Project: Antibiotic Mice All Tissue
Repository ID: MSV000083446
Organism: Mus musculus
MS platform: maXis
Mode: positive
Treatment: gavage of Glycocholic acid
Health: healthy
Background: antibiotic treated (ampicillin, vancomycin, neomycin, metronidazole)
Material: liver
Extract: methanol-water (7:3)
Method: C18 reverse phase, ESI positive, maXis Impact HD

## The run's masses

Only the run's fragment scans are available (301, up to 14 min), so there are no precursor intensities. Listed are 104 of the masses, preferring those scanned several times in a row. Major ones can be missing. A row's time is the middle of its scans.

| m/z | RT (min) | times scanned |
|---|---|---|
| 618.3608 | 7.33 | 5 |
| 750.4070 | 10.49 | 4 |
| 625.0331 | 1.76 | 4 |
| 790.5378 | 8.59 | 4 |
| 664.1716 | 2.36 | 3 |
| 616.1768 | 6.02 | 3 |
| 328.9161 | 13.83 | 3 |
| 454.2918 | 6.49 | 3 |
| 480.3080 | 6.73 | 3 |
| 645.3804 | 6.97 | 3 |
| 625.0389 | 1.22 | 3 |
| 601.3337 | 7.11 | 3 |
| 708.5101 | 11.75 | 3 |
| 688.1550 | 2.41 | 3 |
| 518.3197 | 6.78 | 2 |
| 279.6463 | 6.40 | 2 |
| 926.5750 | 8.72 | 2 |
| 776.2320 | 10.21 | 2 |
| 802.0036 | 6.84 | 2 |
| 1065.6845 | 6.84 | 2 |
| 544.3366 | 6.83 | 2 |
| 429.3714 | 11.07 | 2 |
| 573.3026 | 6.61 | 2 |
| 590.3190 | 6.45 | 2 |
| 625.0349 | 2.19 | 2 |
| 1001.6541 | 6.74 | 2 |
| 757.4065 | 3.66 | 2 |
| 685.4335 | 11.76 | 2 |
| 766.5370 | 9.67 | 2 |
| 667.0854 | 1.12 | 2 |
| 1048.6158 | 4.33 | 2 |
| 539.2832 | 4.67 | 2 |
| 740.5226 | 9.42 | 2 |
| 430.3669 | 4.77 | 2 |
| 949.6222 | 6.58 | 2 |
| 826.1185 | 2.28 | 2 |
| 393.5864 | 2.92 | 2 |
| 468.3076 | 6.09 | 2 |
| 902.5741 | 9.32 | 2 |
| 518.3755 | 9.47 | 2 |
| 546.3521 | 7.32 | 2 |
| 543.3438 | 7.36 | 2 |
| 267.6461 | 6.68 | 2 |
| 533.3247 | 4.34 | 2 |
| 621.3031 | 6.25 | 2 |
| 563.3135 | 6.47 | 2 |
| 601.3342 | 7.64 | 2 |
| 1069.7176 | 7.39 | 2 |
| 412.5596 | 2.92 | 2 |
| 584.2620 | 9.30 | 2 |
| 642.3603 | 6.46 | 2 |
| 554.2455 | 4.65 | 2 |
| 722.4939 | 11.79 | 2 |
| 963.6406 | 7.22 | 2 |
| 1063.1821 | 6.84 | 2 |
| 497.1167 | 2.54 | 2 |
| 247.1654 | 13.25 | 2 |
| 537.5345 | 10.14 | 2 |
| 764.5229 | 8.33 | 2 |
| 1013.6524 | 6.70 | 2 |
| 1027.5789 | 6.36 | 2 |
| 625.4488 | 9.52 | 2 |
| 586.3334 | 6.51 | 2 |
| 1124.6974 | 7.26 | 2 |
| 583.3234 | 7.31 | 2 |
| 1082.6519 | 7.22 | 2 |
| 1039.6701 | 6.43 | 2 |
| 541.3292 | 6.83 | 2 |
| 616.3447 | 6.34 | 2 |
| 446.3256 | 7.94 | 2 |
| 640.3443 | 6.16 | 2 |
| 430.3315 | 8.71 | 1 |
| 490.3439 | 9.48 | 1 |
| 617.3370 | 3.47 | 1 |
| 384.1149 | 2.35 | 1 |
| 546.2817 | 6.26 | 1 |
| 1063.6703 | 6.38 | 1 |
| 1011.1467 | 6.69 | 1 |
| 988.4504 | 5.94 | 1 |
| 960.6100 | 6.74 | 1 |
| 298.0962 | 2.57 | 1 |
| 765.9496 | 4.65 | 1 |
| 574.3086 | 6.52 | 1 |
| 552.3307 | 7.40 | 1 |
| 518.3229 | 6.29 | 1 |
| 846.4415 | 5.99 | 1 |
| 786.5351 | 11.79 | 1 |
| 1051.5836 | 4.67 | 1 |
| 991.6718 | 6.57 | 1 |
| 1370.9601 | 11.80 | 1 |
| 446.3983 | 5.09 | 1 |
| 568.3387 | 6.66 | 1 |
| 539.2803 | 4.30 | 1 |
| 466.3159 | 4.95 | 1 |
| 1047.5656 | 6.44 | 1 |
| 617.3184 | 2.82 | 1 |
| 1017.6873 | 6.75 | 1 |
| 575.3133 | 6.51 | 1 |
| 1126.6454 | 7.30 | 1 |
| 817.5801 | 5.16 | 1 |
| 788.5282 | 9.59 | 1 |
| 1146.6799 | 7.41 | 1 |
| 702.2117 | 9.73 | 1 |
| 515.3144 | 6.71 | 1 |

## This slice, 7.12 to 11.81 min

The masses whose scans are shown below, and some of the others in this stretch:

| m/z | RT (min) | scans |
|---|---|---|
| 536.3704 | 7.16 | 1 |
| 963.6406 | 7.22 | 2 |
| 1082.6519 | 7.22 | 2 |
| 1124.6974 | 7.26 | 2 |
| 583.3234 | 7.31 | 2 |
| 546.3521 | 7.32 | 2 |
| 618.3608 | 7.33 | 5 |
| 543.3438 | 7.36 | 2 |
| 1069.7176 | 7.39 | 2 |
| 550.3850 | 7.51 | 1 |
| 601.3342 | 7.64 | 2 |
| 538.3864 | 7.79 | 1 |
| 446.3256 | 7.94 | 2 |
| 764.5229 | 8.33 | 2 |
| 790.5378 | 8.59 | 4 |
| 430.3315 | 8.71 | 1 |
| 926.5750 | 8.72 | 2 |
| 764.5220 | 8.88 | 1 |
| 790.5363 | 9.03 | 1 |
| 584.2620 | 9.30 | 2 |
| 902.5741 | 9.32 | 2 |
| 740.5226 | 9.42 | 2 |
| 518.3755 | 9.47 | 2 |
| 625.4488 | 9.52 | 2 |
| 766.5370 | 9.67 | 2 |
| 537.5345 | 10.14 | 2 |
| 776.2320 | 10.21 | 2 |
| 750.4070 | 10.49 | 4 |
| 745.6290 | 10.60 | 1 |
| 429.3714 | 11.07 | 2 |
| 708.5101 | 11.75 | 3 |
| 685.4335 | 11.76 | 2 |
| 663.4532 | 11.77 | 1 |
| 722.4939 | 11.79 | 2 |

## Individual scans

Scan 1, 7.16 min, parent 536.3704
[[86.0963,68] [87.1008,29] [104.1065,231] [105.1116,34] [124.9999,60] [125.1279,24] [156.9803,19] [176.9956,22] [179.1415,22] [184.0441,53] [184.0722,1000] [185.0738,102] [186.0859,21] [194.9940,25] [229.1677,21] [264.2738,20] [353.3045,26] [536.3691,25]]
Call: Fragments are those of a lysophosphatidylcholine. Mass fits LPC 19:1, C27H54NO7P, as [M+H]+.
Peak formulas, by exact mass: 536.3691 C27H55NO7P+ precursor | 124.9999 C2H6O4P+ | 104.1065 C5H14NO+ | 86.0963 C5H12N+

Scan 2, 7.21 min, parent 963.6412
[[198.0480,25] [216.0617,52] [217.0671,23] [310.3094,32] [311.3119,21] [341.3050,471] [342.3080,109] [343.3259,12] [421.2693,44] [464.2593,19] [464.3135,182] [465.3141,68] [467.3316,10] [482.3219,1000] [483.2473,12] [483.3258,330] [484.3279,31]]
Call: Ion formula C46H97N2O14P2+; adduct and structure open. Confidence 0.95. Class: Glycerophospholipids.
Peak formulas, by exact mass: 341.3050 C21H41O3+

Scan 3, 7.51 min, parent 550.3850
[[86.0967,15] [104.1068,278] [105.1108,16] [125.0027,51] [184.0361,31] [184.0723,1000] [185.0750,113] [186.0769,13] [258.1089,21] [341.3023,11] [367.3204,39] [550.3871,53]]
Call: [M+H]+ of LPC 20:1, C28H56NO7P (rule-based lipid annotation).
Peak formulas, by exact mass: 550.3871 C28H57NO7P+ precursor | 104.1068 C5H14NO+

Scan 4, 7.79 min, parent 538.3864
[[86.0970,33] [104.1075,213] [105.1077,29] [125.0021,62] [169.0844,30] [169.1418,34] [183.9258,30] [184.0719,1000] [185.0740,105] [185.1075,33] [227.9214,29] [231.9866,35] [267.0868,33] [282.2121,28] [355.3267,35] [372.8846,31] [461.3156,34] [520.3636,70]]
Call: [M+H]+ of LPC 19:0, C27H56NO7P (rule-based lipid annotation).
Peak formulas, by exact mass: 104.1075 C5H14NO+

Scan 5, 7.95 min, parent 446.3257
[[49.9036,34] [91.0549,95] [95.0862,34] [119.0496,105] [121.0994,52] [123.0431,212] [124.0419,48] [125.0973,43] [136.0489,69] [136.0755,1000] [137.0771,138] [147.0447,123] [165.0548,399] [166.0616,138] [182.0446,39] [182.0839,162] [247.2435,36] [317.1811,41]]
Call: Ion formula C27H44NO4+; adduct and structure open. Confidence 1.00. Class: Carboxylic acids and derivatives.
Peak formulas, by exact mass: 166.0616 C9H10O3+• | 165.0548 C9H9O3+ | 147.0447 C9H7O2+ | 136.0755 C8H10NO+ | 123.0431 C7H7O2+ | 119.0496 C8H7O+ | 91.0549 C7H7+

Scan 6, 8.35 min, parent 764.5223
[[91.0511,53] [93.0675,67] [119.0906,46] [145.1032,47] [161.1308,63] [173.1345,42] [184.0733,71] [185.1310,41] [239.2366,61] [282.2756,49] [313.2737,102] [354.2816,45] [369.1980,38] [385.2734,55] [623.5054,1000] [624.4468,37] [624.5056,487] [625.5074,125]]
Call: Ion formula C43H75NO8P+; adduct and structure open. Confidence 0.99. Class: Glycerophospholipids.
Peak formulas, by exact mass: 623.5054 C41H67O4+ (C2H8NO4P lost) | 385.2734 C25H37O3+ | 313.2737 C19H37O3+ | 239.2366 C16H31O+

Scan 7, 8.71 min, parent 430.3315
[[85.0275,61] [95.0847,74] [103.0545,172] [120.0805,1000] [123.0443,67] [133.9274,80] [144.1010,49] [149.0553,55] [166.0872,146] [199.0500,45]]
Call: C27H44NO3+; most likely C27H43NO3 as [M+H]+. No structure assigned. Confidence 0.95.
Peak formulas, by exact mass: 144.1010 C7H14NO2+ | 123.0443 C7H7O2+ | 120.0805 C8H10N+ | 103.0545 C8H7+ | 95.0847 C7H11+ | 85.0275 C4H5O2+

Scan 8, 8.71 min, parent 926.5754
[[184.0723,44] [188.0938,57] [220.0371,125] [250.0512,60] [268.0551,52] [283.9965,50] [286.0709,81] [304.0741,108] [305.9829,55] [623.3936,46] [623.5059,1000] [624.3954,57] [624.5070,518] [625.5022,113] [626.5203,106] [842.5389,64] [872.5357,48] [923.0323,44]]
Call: [M+H]+ of C49H84NO13P; a weak lead is CCC=CCC=CCC=CCC=CCC=CCC=CCCC(=O)OC(COC(=O)CCCCCCCCCCCCCCC)COP(=O)(O)OCCNCC1(O)OCC(O)C(O)C1O or something close to it. Confidence 0.54. Class: Glycerophospholipids.
Peak formulas, by exact mass: 625.5022 C37H69O7+ | 623.5059 C34H71O9+ | 286.0709 C15H12NO5+ | 283.9965 C10H7NO7P+ | 220.0371 C7H11NO5P+

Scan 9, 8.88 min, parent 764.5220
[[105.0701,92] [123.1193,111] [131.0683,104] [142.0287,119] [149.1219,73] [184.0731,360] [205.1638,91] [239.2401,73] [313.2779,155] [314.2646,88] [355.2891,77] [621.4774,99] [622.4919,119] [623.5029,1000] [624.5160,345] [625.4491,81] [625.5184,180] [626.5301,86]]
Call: Ion formula C43H75NO8P+; adduct and structure open. Confidence 0.98. Class: Glycerophospholipids.
Peak formulas, by exact mass: 625.5184 C41H69O4+ (C2H6NO4P lost) | 623.5029 C41H67O4+ (C2H8NO4P lost) | 105.0701 C8H9+

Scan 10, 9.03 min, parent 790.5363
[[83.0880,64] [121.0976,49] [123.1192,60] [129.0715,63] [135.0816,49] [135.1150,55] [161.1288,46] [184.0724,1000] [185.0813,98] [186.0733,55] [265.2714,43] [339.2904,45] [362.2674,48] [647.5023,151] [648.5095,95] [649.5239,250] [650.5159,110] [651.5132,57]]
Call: Ion formula C45H77NO8P+; adduct and structure open. Confidence 0.99.
Peak formulas, by exact mass: 650.5159 C42H68NO4+ (C3H9O4P lost) | 648.5095 C39H71NO4P+ (C6H6O4 lost) | 362.2674 C22H36NO3+ | 339.2904 C21H39O3+ | 185.0813 C9H13O4+

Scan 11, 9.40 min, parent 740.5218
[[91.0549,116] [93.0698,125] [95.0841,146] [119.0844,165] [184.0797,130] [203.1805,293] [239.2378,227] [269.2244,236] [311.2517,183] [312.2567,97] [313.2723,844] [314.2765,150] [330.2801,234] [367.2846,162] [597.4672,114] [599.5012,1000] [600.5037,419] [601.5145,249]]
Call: Level 3: PE 36:4 | C41H74NO8P | [M+H]+. Only the total of carbons and double bonds is known.
Peak formulas, by exact mass: 599.5012 C39H67O4+ (C2H8NO4P lost) | 367.2846 C22H39O4+ | 330.2801 C22H36NO+ | 313.2723 C19H37O3+ | 239.2378 C16H31O+ | 119.0844 C9H11+ | 93.0698 C7H9+ | 91.0549 C7H7+

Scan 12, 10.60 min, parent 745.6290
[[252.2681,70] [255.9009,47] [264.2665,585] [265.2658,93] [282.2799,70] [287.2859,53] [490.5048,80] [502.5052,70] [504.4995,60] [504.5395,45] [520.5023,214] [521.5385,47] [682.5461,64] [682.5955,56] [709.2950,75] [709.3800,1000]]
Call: Ion formula probably C42H85N2O8+. Some main peaks are unassigned, so the spectrum may be mixed.

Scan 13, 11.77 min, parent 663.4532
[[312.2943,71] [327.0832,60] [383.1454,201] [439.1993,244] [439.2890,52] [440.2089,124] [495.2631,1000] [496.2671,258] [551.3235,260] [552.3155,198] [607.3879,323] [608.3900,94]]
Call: Level 2: Tris(2,4-di-tert-butylphenyl)phosphate | C42H63O4P | [M+H]+ | CC(C)(C)c1ccc(OP(=O)(Oc2ccc(C(C)(C)C)cc2C(C)(C)C)Oc2ccc(C(C)(C)C)cc2C(C)(C)C)c(C(C)(C)C)c1.
Peak formulas, by exact mass: 607.3879 C38H56O4P+ (C4H8 lost) | 495.2631 C30H40O4P+ (C12H24 lost) | 440.2089 C26H33O4P+•

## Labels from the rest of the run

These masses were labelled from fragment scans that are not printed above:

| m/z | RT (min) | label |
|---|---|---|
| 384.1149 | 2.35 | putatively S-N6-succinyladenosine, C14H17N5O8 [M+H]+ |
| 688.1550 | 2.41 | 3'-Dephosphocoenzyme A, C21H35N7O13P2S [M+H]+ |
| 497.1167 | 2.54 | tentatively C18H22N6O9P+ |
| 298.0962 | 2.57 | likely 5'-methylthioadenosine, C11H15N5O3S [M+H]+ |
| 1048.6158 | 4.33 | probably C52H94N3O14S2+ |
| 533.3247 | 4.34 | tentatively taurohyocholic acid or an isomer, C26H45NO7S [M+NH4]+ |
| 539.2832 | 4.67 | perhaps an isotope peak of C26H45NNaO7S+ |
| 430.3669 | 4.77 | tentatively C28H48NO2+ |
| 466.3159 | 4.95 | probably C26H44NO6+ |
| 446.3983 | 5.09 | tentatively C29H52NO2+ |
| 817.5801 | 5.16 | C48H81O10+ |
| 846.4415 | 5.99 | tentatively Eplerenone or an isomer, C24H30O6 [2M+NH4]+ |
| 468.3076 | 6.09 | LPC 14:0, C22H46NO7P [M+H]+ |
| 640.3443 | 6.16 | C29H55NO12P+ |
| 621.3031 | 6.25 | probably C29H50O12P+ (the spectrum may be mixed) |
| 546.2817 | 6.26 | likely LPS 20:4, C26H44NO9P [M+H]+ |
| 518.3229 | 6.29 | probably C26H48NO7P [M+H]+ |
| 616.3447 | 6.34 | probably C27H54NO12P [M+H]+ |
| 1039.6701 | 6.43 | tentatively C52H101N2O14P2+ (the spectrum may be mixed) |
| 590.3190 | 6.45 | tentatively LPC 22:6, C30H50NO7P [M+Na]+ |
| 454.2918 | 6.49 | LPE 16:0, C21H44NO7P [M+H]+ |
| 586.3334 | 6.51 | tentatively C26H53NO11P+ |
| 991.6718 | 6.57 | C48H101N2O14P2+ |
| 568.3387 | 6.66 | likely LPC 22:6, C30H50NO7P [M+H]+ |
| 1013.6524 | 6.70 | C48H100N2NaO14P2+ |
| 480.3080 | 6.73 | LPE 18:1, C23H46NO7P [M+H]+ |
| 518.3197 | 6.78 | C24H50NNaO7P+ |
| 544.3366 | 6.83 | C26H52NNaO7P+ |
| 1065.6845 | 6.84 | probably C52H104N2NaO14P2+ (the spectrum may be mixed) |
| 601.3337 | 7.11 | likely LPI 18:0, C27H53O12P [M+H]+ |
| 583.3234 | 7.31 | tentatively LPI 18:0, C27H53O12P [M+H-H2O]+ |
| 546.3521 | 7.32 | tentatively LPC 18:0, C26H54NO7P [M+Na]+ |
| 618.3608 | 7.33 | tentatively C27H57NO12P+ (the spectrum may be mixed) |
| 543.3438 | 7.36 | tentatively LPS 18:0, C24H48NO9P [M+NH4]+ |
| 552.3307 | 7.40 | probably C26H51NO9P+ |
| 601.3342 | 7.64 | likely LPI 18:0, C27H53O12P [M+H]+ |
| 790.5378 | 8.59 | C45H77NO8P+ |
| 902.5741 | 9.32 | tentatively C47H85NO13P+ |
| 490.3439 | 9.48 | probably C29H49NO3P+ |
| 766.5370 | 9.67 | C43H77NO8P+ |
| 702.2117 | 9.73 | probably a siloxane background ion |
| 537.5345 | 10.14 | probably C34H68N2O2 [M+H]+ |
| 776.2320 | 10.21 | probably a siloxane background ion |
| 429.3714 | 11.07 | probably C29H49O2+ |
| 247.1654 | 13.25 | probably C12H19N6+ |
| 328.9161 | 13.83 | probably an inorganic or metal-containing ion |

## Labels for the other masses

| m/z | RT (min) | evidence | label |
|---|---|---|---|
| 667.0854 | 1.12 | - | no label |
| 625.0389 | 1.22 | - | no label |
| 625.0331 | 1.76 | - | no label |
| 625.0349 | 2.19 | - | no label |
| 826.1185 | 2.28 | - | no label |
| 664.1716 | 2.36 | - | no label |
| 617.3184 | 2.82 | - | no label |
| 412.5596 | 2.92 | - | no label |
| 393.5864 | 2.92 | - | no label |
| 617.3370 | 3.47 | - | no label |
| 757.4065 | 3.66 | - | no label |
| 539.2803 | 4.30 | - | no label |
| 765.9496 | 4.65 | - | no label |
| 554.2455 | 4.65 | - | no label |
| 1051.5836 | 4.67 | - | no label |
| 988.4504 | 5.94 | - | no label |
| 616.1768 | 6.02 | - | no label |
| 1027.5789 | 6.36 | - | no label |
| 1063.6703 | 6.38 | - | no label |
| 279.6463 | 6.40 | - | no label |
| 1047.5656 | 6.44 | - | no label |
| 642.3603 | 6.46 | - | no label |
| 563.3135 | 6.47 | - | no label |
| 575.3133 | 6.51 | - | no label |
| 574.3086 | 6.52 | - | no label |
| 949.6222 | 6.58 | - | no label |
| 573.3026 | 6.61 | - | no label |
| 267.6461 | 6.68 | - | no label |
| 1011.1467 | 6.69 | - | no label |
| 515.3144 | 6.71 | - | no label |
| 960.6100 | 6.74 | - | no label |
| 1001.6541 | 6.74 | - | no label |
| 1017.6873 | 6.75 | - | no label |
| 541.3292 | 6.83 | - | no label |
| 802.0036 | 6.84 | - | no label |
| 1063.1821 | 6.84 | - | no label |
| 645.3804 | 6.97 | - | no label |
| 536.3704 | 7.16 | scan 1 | LPC 19:1, C27H54NO7P [M+H]+ |
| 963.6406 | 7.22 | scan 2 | C46H97N2O14P2+ |
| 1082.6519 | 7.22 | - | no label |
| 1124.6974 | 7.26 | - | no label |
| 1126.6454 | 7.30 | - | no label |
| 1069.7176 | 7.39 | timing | probably [2M+Na]+ of the molecule that gives 546.3521 (tentatively LPC 18:0) |
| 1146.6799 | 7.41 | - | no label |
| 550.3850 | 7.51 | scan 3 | LPC 20:1, C28H56NO7P [M+H]+ |
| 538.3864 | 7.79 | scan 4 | LPC 19:0, C27H56NO7P [M+H]+ |
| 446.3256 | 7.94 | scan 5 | C27H44NO4+ |
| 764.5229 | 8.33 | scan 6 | C43H75NO8P+ |
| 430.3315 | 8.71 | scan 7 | probably C27H43NO3 [M+H]+ |
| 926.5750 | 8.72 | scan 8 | tentatively CCC=CCC=CCC=CCC=CCC=CCC=CCCC(=O)OC(COC(=O)CCCCCCCCCCCCCCC)COP(=O)(O)OCCNCC1(O)OCC(O)C(O)C1O or an isomer, C49H84NO13P [M+H]+ |
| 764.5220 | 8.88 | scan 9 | C43H75NO8P+ |
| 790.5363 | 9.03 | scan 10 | C45H77NO8P+ |
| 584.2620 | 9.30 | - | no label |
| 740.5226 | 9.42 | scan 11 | PE 36:4, C41H74NO8P [M+H]+ |
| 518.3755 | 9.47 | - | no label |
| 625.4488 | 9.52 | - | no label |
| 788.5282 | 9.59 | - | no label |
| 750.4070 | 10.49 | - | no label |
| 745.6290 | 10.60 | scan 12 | tentatively C42H85N2O8+ (the spectrum may be mixed) |
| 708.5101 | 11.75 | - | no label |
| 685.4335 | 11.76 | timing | probably [M+Na]+ of the molecule that gives 663.4532 (putatively Tris(2,4-di-tert-butylphenyl)phosphate), usually a lab contaminant |
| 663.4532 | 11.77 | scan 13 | putatively Tris(2,4-di-tert-butylphenyl)phosphate, C42H63O4P [M+H]+, usually a lab contaminant |
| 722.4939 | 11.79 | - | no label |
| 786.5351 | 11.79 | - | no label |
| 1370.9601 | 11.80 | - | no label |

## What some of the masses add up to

- At 7.32 min, 2 masses probably come from one molecule, tentatively LPC 18:0 (C26H54NO7P): 546.3521 [M+Na]+ and 1069.7176 [2M+Na]+.
- At 11.77 min, 2 masses probably come from one molecule, putatively Tris(2,4-di-tert-butylphenyl)phosphate (C42H63O4P), usually a lab contaminant: 663.4532 [M+H]+ and 685.4335 [M+Na]+.